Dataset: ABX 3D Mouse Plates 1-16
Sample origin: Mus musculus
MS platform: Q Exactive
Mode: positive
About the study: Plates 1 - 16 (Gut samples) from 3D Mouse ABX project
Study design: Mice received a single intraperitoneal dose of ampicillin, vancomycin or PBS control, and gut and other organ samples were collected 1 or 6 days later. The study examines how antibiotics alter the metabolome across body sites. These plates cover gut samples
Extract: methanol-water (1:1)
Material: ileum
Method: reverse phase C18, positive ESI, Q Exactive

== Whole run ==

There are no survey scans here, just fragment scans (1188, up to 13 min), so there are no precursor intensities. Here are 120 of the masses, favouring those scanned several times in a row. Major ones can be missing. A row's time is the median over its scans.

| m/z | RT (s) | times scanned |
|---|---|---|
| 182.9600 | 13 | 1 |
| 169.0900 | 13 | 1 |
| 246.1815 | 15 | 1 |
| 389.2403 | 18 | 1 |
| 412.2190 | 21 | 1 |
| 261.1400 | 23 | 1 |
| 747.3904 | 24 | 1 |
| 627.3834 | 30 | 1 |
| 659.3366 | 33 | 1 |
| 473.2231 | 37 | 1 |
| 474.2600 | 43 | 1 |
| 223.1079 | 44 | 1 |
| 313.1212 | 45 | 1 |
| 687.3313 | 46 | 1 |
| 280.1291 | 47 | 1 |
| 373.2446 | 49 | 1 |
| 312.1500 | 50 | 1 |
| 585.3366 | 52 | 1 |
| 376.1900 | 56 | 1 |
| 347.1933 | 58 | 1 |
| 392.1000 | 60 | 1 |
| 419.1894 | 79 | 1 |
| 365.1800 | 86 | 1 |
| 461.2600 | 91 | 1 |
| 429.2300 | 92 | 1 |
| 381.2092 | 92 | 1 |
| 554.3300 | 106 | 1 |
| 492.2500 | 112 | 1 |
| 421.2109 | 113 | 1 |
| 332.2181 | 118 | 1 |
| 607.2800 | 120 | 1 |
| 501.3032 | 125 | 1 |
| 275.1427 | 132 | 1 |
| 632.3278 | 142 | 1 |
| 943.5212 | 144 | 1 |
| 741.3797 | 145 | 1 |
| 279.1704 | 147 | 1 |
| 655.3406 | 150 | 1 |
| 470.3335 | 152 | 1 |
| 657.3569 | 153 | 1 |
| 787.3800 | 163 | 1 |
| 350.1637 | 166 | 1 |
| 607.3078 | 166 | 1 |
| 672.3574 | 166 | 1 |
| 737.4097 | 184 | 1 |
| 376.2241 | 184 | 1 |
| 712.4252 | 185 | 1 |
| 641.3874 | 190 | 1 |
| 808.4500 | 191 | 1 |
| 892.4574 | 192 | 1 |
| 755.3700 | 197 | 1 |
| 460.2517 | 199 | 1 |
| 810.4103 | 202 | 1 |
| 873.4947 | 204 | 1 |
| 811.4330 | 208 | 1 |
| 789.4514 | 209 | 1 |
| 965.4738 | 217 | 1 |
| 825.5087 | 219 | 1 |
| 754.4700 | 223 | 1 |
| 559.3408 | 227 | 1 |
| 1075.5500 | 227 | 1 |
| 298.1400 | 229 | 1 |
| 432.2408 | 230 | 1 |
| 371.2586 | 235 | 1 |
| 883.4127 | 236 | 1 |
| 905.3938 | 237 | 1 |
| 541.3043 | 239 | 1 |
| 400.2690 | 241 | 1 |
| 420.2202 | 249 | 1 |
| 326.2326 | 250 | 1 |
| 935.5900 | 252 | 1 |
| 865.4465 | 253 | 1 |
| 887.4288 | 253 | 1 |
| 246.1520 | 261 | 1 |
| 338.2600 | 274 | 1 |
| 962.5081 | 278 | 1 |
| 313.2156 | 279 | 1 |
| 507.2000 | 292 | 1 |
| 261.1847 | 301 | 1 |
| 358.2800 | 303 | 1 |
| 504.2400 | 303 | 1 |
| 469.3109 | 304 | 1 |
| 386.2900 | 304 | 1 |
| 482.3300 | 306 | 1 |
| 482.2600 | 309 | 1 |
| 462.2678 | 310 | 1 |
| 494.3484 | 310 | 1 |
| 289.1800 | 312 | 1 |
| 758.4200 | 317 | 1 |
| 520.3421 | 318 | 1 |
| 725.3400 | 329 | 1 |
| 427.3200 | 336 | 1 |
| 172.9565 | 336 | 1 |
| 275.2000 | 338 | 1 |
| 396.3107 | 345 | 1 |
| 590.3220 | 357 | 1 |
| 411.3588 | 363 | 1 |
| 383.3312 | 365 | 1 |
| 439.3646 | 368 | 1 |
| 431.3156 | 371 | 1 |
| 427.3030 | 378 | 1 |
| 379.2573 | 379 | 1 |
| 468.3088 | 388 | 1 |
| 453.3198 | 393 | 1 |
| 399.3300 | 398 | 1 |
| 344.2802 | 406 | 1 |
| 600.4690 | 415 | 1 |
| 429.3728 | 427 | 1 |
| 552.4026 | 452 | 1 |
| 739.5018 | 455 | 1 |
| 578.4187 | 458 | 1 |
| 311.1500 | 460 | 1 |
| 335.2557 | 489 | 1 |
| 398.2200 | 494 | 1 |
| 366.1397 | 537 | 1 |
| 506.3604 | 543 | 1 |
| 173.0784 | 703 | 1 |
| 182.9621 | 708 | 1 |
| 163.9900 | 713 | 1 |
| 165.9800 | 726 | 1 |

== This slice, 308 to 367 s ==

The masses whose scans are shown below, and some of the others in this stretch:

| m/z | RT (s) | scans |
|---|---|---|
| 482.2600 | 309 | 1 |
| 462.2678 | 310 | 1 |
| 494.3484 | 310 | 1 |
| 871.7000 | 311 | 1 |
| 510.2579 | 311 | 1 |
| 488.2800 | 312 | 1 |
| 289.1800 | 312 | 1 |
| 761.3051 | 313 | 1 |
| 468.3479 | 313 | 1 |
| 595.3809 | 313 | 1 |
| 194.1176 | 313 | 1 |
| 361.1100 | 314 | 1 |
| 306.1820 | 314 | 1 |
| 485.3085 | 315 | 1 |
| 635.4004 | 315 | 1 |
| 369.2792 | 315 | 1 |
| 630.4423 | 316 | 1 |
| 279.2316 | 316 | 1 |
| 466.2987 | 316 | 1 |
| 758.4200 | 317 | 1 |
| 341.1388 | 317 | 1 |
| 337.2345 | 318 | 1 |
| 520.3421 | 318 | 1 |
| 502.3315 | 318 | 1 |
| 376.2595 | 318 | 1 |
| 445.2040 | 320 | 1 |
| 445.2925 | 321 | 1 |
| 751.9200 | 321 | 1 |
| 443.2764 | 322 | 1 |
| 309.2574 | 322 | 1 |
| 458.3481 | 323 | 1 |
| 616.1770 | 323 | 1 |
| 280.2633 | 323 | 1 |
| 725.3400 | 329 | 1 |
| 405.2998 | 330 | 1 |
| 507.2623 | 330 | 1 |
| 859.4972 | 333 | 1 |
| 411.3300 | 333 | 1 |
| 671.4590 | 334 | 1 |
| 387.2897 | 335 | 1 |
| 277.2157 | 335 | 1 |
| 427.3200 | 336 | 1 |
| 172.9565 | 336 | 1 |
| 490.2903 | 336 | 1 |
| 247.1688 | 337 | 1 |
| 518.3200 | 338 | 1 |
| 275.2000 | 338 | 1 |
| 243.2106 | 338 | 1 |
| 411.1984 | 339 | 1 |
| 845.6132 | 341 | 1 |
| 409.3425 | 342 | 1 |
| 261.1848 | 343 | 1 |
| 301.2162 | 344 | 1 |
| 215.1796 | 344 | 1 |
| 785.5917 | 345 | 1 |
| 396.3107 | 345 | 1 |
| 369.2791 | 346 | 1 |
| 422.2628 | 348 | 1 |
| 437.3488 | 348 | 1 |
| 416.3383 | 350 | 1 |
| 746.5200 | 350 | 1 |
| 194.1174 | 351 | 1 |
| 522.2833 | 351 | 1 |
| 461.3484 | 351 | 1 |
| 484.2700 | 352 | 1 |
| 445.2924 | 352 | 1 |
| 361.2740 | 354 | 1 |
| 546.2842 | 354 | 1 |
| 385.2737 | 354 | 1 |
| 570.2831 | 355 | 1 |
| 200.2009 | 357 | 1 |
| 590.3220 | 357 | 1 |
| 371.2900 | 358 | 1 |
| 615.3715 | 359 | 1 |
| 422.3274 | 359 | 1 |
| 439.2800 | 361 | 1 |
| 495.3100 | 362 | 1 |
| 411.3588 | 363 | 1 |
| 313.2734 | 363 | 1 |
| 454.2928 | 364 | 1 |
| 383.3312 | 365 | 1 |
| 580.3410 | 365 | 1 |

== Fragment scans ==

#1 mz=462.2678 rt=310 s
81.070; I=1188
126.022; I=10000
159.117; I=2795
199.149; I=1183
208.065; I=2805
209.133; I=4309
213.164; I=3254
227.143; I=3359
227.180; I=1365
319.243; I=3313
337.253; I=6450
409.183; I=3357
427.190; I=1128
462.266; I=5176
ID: Tentative composition C26H40NO4S+. (p = 0.64).
Peak assignments: m/z 81.070 C6H9+; m/z 126.022 C2H8NO3S+; m/z 159.117 C12H15+; m/z 199.149 C15H19+; m/z 208.065 C7H14NO4S+; m/z 209.133 C16H17+; m/z 213.164 C16H21+; m/z 227.143 C16H19O+; m/z 227.180 C17H23+; m/z 319.243 C24H31+; m/z 337.253 C24H33O+ (loss of C2H7NO3S); m/z 462.266 C26H40NO4S+ (precursor)

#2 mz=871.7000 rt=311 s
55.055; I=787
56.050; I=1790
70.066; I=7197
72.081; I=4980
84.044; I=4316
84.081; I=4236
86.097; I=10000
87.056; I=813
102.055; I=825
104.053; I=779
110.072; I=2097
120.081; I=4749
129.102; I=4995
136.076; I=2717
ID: Small ions: 136.076 C8H10NO+, 120.081 C8H10N+, 110.072 C5H8N3+, 102.055 C4H8NO2+, 87.056 C3H7N2O+, 86.097 C5H12N+, 84.081 C5H10N+, 84.044 C4H6NO+, 72.081 C4H10N+, 70.066 C4H8N+, 56.050 C3H6N+, 55.055 C4H7+.

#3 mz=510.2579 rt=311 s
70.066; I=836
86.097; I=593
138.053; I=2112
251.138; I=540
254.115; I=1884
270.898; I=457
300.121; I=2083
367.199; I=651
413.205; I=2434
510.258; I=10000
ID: C26H37N3NaO6+; most likely C26H37N3O6 as [M+Na]+. No structure assigned. (p = 0.78).
Peak assignments: m/z 70.066 C4H8N+; m/z 86.097 C5H12N+; m/z 138.053 C5H9NNaO2+; m/z 251.138 C13H19N2O3+; m/z 254.115 C14H17NNaO2+; m/z 367.199 C20H28N2NaO3+ (loss of C6H9NO3); m/z 413.205 C21H30N2NaO5+ (loss of C5H7NO); m/z 510.258 C26H37N3NaO6+ (precursor)

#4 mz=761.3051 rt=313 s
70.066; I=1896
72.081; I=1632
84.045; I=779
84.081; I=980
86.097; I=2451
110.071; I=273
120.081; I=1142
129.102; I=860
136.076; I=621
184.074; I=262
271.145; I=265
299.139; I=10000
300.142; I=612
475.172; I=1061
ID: Tentative composition C39H45N4O12+. (p = 0.62).
Peak assignments: m/z 70.066 C4H8N+; m/z 72.081 C4H10N+; m/z 84.045 C4H6NO+; m/z 84.081 C5H10N+; m/z 86.097 C5H12N+; m/z 120.081 C8H10N+; m/z 136.076 C8H10NO+; m/z 299.139 C17H19N2O3+; m/z 475.172 C23H27N2O9+

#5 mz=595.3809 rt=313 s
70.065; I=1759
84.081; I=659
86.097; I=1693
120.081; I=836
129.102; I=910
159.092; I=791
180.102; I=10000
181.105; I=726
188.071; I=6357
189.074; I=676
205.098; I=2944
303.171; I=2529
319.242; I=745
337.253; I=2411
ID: Tentative composition C29H51N6O7+. This spectrum alone may not be enough to confirm it. (p = 0.60).
Peak assignments: m/z 70.065 C4H8N+; m/z 84.081 C5H10N+; m/z 86.097 C5H12N+; m/z 120.081 C8H10N+; m/z 159.092 C10H11N2+; m/z 180.102 C10H14NO2+; m/z 188.071 C11H10NO2+; m/z 205.098 C11H13N2O2+; m/z 303.171 C17H23N2O3+; m/z 319.242 C24H31+; m/z 337.253 C24H33O+

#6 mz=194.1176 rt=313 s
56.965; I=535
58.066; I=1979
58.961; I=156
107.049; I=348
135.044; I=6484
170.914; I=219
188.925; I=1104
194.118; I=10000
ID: Tentatively (4-carboxyphenyl)methyl-trimethylazanium, C[N+](C)(C)Cc1ccc(C(=O)O)cc1 (C11H16NO2, [M]+). (p = 0.56).
Peak assignments: m/z 58.066 C3H8N+ (loss of C8H8O2); m/z 107.049 C7H7O+ (loss of C4H9NO); m/z 135.044 C8H7O2+ (loss of C3H9N); m/z 194.118 C11H16NO2+ (precursor)
Structure candidates for C11H16NO2 [M]+, most likely first: (4-carboxyphenyl)methyl-trimethylazanium, C[N+](C)(C)Cc1ccc(C(=O)O)cc1, p=0.56; (3-carboxyphenyl)methyl-trimethylazanium, C[N+](C)(C)Cc1cccc(C(=O)O)c1, p=0.06; other, p=0.38

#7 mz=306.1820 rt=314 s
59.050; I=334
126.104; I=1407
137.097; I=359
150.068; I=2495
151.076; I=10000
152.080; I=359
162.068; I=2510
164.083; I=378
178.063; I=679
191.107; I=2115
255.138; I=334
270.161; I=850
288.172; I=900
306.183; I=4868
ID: Tentative formulas, best first: C16H24N3O3+ 0.53. The first would be C16H23N3O3 as [M+H]+. Assuming C16H24N3O3+: fragment formulas: 288.172 C16H22N3O2+, 270.161 C16H20N3O+, 191.107 C12H15O2+, 151.076 C9H11O2+.

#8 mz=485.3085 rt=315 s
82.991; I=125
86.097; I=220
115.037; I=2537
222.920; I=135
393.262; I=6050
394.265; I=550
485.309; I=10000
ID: C24H46NaO8+; most likely C24H46O8 as [M+Na]+. No structure assigned. (p = 0.84).
Peak assignments: m/z 115.037 C3H8NaO3+; m/z 393.262 C21H38NaO5+ (loss of C3H8O3); m/z 485.309 C24H46NaO8+ (precursor)

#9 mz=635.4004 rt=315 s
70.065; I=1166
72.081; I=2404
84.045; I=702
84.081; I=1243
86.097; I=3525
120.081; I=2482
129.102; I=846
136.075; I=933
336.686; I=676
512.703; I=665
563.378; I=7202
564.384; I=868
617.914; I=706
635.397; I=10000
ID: Small ions: 120.081 C8H10N+, 86.097 C5H12N+, 84.081 C5H10N+, 84.045 C4H6NO+, 72.081 C4H10N+, 70.065 C4H8N+.

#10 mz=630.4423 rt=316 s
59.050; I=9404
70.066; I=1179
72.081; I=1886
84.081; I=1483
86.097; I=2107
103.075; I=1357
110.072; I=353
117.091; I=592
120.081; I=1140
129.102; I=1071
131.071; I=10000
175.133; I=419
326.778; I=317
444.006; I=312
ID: Tentative composition C30H64NO12+. (p = 0.57).
Peak assignments: m/z 59.050 C3H7O+; m/z 103.075 C5H11O2+; m/z 117.091 C6H13O2+; m/z 131.071 C6H11O3+; m/z 175.133 C9H19O3+

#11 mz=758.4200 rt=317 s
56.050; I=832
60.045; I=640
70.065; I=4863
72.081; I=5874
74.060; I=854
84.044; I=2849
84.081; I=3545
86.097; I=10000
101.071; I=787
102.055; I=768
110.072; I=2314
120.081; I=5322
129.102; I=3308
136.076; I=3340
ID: Small ions: 136.076 C8H10NO+, 120.081 C8H10N+, 110.072 C5H8N3+, 102.055 C4H8NO2+, 101.071 C4H9N2O+, 86.097 C5H12N+, 84.081 C5H10N+, 84.044 C4H6NO+, 74.060 C3H8NO+, 72.081 C4H10N+, 70.065 C4H8N+, 60.045 C2H6NO+, 56.050 C3H6N+.

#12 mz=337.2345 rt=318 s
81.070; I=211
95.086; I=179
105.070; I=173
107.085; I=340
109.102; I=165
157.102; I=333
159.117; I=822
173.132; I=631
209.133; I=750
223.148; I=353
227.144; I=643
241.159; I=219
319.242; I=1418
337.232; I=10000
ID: Small ions: 109.102 C8H13+, 107.085 C8H11+, 105.070 C8H9+, 95.086 C7H11+, 81.070 C6H9+.

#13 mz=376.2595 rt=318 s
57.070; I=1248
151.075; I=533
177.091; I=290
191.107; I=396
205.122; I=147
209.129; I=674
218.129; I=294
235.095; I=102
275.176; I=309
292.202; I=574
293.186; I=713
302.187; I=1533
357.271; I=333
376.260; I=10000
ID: [M+H]+ of C21H33N3O3, probably CC(C)(C)C(=O)Nc1cc(NC(=O)C(C)(C)C)cc(NC(=O)C(C)(C)C)c1. (p = 0.73).
Peak assignments: m/z 57.070 C4H9+ from *C(C)(C)C; m/z 151.075 C9H11O2+; m/z 177.091 C11H13O2+ (loss of C10H21N3O); m/z 191.107 C12H15O2+ (loss of C9H19N3O); m/z 205.122 C13H17O2+ (loss of C8H17N3O); m/z 209.129 C11H17N2O2+ (loss of C10H17NO); m/z 218.129 C12H16N3O+ (loss of C9H18O2); m/z 275.176 C16H23N2O2+ from *c1cc(NC(=O)C(C)(C)C)cc(NC(=O)C(C)(C)C)c1; m/z 292.202 C16H26N3O2+ from *Nc1cc(NC(=O)C(C)(C)C)cc(NC(=O)C(C)(C)C)c1; m/z 293.186 C16H25N2O3+ (loss of C5H9N); m/z 302.187 C17H24N3O2+ (loss of C4H10O); m/z 376.260 C21H34N3O3+ (precursor)
Structure candidates for C21H33N3O3 [M+H]+, most likely first: CC(C)(C)C(=O)Nc1cc(NC(=O)C(C)(C)C)cc(NC(=O)C(C)(C)C)c1, p=0.73; other, p=0.27

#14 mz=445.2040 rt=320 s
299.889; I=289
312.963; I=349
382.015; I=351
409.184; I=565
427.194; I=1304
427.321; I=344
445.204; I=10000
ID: Tentative composition C28H30ClN2O+. This scan alone may not settle the call.

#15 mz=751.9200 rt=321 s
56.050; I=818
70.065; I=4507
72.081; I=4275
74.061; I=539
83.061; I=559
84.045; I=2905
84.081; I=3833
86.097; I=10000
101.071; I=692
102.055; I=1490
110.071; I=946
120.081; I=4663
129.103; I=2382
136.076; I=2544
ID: Small ions: 136.076 C8H10NO+, 120.081 C8H10N+, 110.071 C5H8N3+, 102.055 C4H8NO2+, 101.071 C4H9N2O+, 86.097 C5H12N+, 84.081 C5H10N+, 84.045 C4H6NO+, 83.061 C4H7N2+, 74.061 C3H8NO+, 72.081 C4H10N+, 70.065 C4H8N+, 56.050 C3H6N+.

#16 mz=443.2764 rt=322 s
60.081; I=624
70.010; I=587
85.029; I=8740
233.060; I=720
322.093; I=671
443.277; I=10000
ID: Small ions: 85.029 C4H5O2+, 60.081 C3H10N+.

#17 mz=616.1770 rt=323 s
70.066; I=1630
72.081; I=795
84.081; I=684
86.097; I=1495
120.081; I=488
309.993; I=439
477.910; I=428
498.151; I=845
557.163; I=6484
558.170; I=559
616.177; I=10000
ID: Tentative formulas, best first: C28H30N3O13+ 0.23. Small ions: 120.081 C8H10N+, 86.097 C5H12N+, 84.081 C5H10N+, 72.081 C4H10N+, 70.066 C4H8N+.

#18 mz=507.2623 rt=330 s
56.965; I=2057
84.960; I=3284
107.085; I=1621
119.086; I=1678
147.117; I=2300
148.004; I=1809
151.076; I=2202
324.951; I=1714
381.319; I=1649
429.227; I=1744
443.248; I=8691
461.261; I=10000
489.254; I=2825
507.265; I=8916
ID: Neutral losses: H2O to 489.254, CH2O2 + H2O to 443.248. Small ions: 147.117 C11H15+, 119.086 C9H11+, 107.085 C8H11+.

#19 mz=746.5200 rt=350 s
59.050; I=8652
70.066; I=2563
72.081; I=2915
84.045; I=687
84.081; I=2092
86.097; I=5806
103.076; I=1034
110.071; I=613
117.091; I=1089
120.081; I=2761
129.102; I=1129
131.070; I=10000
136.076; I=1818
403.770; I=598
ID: Small ions: 136.076 C8H10NO+, 131.070 C6H11O3+, 120.081 C8H10N+, 117.091 C6H13O2+, 110.071 C5H8N3+, 103.076 C5H11O2+, 86.097 C5H12N+, 84.081 C5H10N+, 84.045 C4H6NO+, 72.081 C4H10N+, 70.066 C4H8N+, 59.050 C3H7O+.

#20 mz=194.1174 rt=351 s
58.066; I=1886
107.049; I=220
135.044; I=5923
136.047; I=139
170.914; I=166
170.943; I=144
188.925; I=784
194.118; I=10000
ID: Tentatively (4-carboxyphenyl)methyl-trimethylazanium, C[N+](C)(C)Cc1ccc(C(=O)O)cc1 (C11H16NO2, [M]+). (p = 0.57).
Peak assignments: m/z 58.066 C3H8N+ (loss of C8H8O2); m/z 135.044 C8H7O2+ (loss of C3H9N); m/z 194.118 C11H16NO2+ (precursor)
Structure candidates for C11H16NO2 [M]+, most likely first: (4-carboxyphenyl)methyl-trimethylazanium, C[N+](C)(C)Cc1ccc(C(=O)O)cc1, p=0.57; (3-carboxyphenyl)methyl-trimethylazanium, C[N+](C)(C)Cc1cccc(C(=O)O)c1, p=0.06; other, p=0.37

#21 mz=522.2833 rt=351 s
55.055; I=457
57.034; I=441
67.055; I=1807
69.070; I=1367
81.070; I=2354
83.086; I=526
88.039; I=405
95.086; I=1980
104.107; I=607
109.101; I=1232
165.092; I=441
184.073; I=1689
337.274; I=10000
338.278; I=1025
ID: Likely the lipid LPS 18:2 (C24H44NO9P, [M+H]+). (p = 0.85).
Peak assignments: m/z 55.055 C4H7+; m/z 57.034 C3H5O+; m/z 67.055 C5H7+; m/z 69.070 C5H9+; m/z 81.070 C6H9+; m/z 83.086 C6H11+; m/z 88.039 C3H6NO2+; m/z 95.086 C7H11+; m/z 104.107 C5H14NO+; m/z 109.101 C8H13+; m/z 165.092 C10H13O2+; m/z 184.073 C5H15NO4P+; m/z 337.274 C21H37O3+ (loss of C3H8NO6P)

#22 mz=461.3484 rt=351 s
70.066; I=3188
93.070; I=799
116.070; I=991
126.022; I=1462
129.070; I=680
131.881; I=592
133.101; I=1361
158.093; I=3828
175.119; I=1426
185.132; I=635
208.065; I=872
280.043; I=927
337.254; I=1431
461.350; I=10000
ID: C26H45N4O3+; most likely C26H44N4O3 as [M+H]+. No structure assigned. (p = 0.78). Class: Carboxylic acids and derivatives.
Peak assignments: m/z 70.066 C4H8N+; m/z 93.070 C7H9+; m/z 116.070 C5H10NO2+; m/z 129.070 C10H9+; m/z 133.101 C10H13+; m/z 158.093 C6H12N3O2+; m/z 175.119 C6H15N4O2+; m/z 185.132 C14H17+; m/z 337.254 C24H33O+; m/z 461.350 C26H45N4O3+ (precursor)

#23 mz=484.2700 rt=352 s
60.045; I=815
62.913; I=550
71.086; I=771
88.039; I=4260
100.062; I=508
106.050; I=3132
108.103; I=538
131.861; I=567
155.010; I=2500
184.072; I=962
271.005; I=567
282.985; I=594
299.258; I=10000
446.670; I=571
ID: Small ions: 106.050 C3H8NO3+, 88.039 C3H6NO2+, 71.086 C5H11+, 60.045 C2H6NO+.

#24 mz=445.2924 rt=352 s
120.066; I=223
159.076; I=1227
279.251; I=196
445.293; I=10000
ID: Tentative composition C25H42NaO5+. Another ion of the same compound would help confirm this.

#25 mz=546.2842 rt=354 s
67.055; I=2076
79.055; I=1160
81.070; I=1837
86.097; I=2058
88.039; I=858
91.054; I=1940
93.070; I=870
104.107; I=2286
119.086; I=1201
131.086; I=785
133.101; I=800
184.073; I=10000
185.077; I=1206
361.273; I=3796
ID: Tentatively the lipid LPS 20:4 (C26H44NO9P, [M+H]+). (p = 0.63).
Peak assignments: m/z 67.055 C5H7+; m/z 79.055 C6H7+; m/z 81.070 C6H9+; m/z 86.097 C5H12N+; m/z 88.039 C3H6NO2+; m/z 91.054 C7H7+; m/z 93.070 C7H9+; m/z 104.107 C5H14NO+; m/z 119.086 C9H11+; m/z 131.086 C10H11+; m/z 133.101 C10H13+; m/z 184.073 C5H15NO4P+; m/z 361.273 C23H37O3+ (loss of C3H8NO6P)

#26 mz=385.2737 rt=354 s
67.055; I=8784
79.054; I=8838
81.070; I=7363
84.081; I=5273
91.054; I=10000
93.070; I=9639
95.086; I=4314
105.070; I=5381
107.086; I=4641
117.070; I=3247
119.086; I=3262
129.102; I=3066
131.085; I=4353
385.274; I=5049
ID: Small ions: 131.085 C10H11+, 119.086 C9H11+, 117.070 C9H9+, 107.086 C8H11+, 105.070 C8H9+, 95.086 C7H11+, 93.070 C7H9+, 91.054 C7H7+, 84.081 C5H10N+, 81.070 C6H9+, 79.054 C6H7+, 67.055 C5H7+.

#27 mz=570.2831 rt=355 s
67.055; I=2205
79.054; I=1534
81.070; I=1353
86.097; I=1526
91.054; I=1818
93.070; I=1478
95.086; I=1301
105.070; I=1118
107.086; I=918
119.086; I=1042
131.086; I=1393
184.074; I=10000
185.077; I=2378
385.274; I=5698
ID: Tentatively the lipid LPS 22:6 (C28H44NO9P, [M+H]+). This scan alone may not settle the call. (p = 0.58).
Peak assignments: m/z 67.055 C5H7+; m/z 79.054 C6H7+; m/z 81.070 C6H9+; m/z 86.097 C5H12N+; m/z 91.054 C7H7+; m/z 93.070 C7H9+; m/z 95.086 C7H11+; m/z 105.070 C8H9+; m/z 107.086 C8H11+; m/z 119.086 C9H11+; m/z 131.086 C10H11+; m/z 184.074 C5H15NO4P+; m/z 385.274 C25H37O3+ (loss of C3H8NO6P)

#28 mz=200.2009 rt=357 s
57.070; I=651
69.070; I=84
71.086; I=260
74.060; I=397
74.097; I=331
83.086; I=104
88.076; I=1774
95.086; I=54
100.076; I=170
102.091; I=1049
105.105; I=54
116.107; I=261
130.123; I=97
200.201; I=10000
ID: Likely Dodecanamide, CCCCCCCCCCCC(N)=O or a close isomer (C12H25NO, [M+H]+). (p = 0.76). Class: Fatty Acyls.
Peak assignments: m/z 57.070 C4H9+ (loss of C8H17NO); m/z 69.070 C5H9+ (loss of C7H17NO); m/z 71.086 C5H11+ (loss of C7H15NO); m/z 74.060 C3H8NO+ (loss of C9H18); m/z 74.097 C4H12N+ (loss of C8H14O); m/z 83.086 C6H11+ (loss of C6H15NO); m/z 88.076 C4H10NO+ (loss of C8H16); m/z 100.076 C5H10NO+ (loss of C7H16); m/z 102.091 C5H12NO+ (loss of C7H14); m/z 116.107 C6H14NO+ (loss of C6H12); m/z 130.123 C7H16NO+ (loss of C5H10); m/z 200.201 C12H26NO+ (precursor)

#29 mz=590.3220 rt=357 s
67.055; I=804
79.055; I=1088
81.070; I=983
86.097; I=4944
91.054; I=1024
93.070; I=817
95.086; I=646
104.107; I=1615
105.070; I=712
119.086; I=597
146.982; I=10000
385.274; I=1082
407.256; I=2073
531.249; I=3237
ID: Tentatively the lipid LPC 22:6 (C30H50NO7P, [M+Na]+). (p = 0.60).
Peak assignments: m/z 67.055 C5H7+; m/z 79.055 C6H7+; m/z 81.070 C6H9+; m/z 86.097 C5H12N+; m/z 91.054 C7H7+; m/z 93.070 C7H9+; m/z 95.086 C7H11+; m/z 104.107 C5H14NO+; m/z 105.070 C8H9+; m/z 119.086 C9H11+; m/z 146.982 C2H5NaO4P+; m/z 385.274 C25H37O3+; m/z 531.249 C27H41NaO7P+ (loss of C3H9N)

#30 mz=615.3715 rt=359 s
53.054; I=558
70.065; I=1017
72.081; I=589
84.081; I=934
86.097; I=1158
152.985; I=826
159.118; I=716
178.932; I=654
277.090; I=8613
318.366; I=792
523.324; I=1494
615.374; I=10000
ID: Tentative formulas, best first: C38H52N2O3P+ 0.67. The first would be C38H51N2O3P as [M+H]+. Assuming C38H52N2O3P+: peaks explained: 159.118 C12H15+, 86.097 C5H12N+, 84.081 C5H10N+, 72.081 C4H10N+, 70.065 C4H8N+.

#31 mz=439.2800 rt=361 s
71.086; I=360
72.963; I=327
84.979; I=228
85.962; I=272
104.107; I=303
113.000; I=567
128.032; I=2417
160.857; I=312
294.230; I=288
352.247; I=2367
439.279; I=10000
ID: Tentative composition C21H40N2NaO6+. This scan alone may not settle the call. (p = 0.64).
Peak assignments: m/z 71.086 C5H11+; m/z 104.107 C5H14NO+; m/z 128.032 C3H7NNaO3+; m/z 294.230 C17H30N2O2+•; m/z 352.247 C18H35NNaO4+ (loss of C3H5NO2); m/z 439.279 C21H40N2NaO6+ (precursor)

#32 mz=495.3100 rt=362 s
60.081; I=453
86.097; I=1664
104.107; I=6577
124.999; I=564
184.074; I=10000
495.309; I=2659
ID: Small ions: 104.107 C5H14NO+, 86.097 C5H12N+.

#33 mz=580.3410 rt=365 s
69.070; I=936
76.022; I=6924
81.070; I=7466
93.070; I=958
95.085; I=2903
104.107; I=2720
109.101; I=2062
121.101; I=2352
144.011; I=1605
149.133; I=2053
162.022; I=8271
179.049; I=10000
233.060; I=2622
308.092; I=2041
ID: Tentative composition C30H50N3O6S+. (p = 0.89). Class: Carboxylic acids and derivatives.
Peak assignments: m/z 69.070 C5H9+; m/z 76.022 C2H6NS+; m/z 81.070 C6H9+; m/z 93.070 C7H9+; m/z 95.085 C7H11+; m/z 104.107 C5H14NO+; m/z 109.101 C8H13+; m/z 121.101 C9H13+; m/z 144.011 C5H6NO2S+; m/z 149.133 C11H17+; m/z 162.022 C5H8NO3S+

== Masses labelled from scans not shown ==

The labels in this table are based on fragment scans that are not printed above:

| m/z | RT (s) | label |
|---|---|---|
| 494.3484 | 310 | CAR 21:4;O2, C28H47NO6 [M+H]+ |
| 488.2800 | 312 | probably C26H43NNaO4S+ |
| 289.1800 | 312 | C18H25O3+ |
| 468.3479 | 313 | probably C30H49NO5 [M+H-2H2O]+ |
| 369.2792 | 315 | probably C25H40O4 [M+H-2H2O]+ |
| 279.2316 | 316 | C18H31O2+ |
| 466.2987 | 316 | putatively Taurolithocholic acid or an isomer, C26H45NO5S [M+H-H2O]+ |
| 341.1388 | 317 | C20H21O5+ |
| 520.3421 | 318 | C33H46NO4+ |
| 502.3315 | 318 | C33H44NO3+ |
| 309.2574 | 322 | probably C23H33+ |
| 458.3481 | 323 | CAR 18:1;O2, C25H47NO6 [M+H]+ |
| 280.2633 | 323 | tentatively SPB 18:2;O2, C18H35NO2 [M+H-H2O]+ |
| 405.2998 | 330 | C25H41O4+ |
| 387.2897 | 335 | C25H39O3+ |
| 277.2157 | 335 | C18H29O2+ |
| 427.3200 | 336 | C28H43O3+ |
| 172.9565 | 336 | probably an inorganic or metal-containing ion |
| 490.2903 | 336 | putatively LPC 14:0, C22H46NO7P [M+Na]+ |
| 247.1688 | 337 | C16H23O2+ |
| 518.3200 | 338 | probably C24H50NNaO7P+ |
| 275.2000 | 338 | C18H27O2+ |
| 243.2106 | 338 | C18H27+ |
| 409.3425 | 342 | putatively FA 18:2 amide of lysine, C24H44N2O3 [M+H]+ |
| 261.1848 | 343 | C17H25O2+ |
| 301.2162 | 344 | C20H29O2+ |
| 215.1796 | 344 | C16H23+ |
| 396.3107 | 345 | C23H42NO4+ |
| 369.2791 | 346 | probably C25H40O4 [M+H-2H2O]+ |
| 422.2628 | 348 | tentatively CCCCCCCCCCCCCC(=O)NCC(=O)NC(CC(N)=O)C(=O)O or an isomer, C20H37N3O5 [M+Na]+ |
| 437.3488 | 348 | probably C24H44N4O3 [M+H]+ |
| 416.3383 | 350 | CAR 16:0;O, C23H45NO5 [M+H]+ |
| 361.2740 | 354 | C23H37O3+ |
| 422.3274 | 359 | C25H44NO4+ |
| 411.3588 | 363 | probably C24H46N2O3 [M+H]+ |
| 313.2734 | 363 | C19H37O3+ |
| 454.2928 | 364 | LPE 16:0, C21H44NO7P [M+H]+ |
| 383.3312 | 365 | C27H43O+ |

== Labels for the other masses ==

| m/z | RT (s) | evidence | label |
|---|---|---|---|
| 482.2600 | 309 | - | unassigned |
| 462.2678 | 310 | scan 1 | tentatively C26H40NO4S+ |
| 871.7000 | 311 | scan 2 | unassigned |
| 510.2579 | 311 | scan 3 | probably C26H37N3O6 [M+Na]+ |
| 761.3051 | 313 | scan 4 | tentatively C39H45N4O12+ |
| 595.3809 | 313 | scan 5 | tentatively C29H51N6O7+ |
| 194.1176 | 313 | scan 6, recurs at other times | tentatively (4-carboxyphenyl)methyl-trimethylazanium, C11H16NO2 [M]+, usually a lab contaminant (perhaps background, or a peak's tail) |
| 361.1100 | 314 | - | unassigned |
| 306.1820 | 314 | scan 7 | unassigned |
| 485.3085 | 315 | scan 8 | probably C24H46O8 [M+Na]+ |
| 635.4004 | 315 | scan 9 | unassigned |
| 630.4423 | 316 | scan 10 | tentatively C30H64NO12+ |
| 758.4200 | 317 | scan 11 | unassigned |
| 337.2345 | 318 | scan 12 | unassigned |
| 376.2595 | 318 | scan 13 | likely CC(C)(C)C(=O)Nc1cc(NC(=O)C(C)(C)C)cc(NC(=O)C(C)(C)C)c1, C21H33N3O3 [M+H]+, usually a lab contaminant |
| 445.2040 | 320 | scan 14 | tentatively C28H30ClN2O+ |
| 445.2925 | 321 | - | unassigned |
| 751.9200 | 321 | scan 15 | unassigned |
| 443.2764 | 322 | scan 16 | unassigned |
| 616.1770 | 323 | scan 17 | unassigned |
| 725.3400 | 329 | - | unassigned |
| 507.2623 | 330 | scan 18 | unassigned |
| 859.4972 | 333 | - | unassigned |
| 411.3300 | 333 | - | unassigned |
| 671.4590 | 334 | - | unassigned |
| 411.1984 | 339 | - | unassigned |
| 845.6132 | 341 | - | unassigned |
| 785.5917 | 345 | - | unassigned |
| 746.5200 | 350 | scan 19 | unassigned |
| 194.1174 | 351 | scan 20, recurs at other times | tentatively (4-carboxyphenyl)methyl-trimethylazanium, C11H16NO2 [M]+, usually a lab contaminant (perhaps background, or a peak's tail) |
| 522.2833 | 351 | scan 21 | likely LPS 18:2, C24H44NO9P [M+H]+ |
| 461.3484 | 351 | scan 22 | probably C26H44N4O3 [M+H]+ |
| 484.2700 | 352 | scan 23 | unassigned |
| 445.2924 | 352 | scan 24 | tentatively C25H42NaO5+ |
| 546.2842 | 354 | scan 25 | tentatively LPS 20:4, C26H44NO9P [M+H]+ |
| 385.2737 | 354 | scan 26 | unassigned |
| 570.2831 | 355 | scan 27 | tentatively LPS 22:6, C28H44NO9P [M+H]+ |
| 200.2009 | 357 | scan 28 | likely Dodecanamide or an isomer, C12H25NO [M+H]+, usually a lab contaminant |
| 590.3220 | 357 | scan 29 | tentatively LPC 22:6, C30H50NO7P [M+Na]+ |
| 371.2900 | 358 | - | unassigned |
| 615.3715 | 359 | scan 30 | unassigned |
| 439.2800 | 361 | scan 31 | tentatively C21H40N2NaO6+ |
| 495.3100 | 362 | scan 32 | unassigned |
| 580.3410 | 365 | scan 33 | tentatively C30H50N3O6S+ |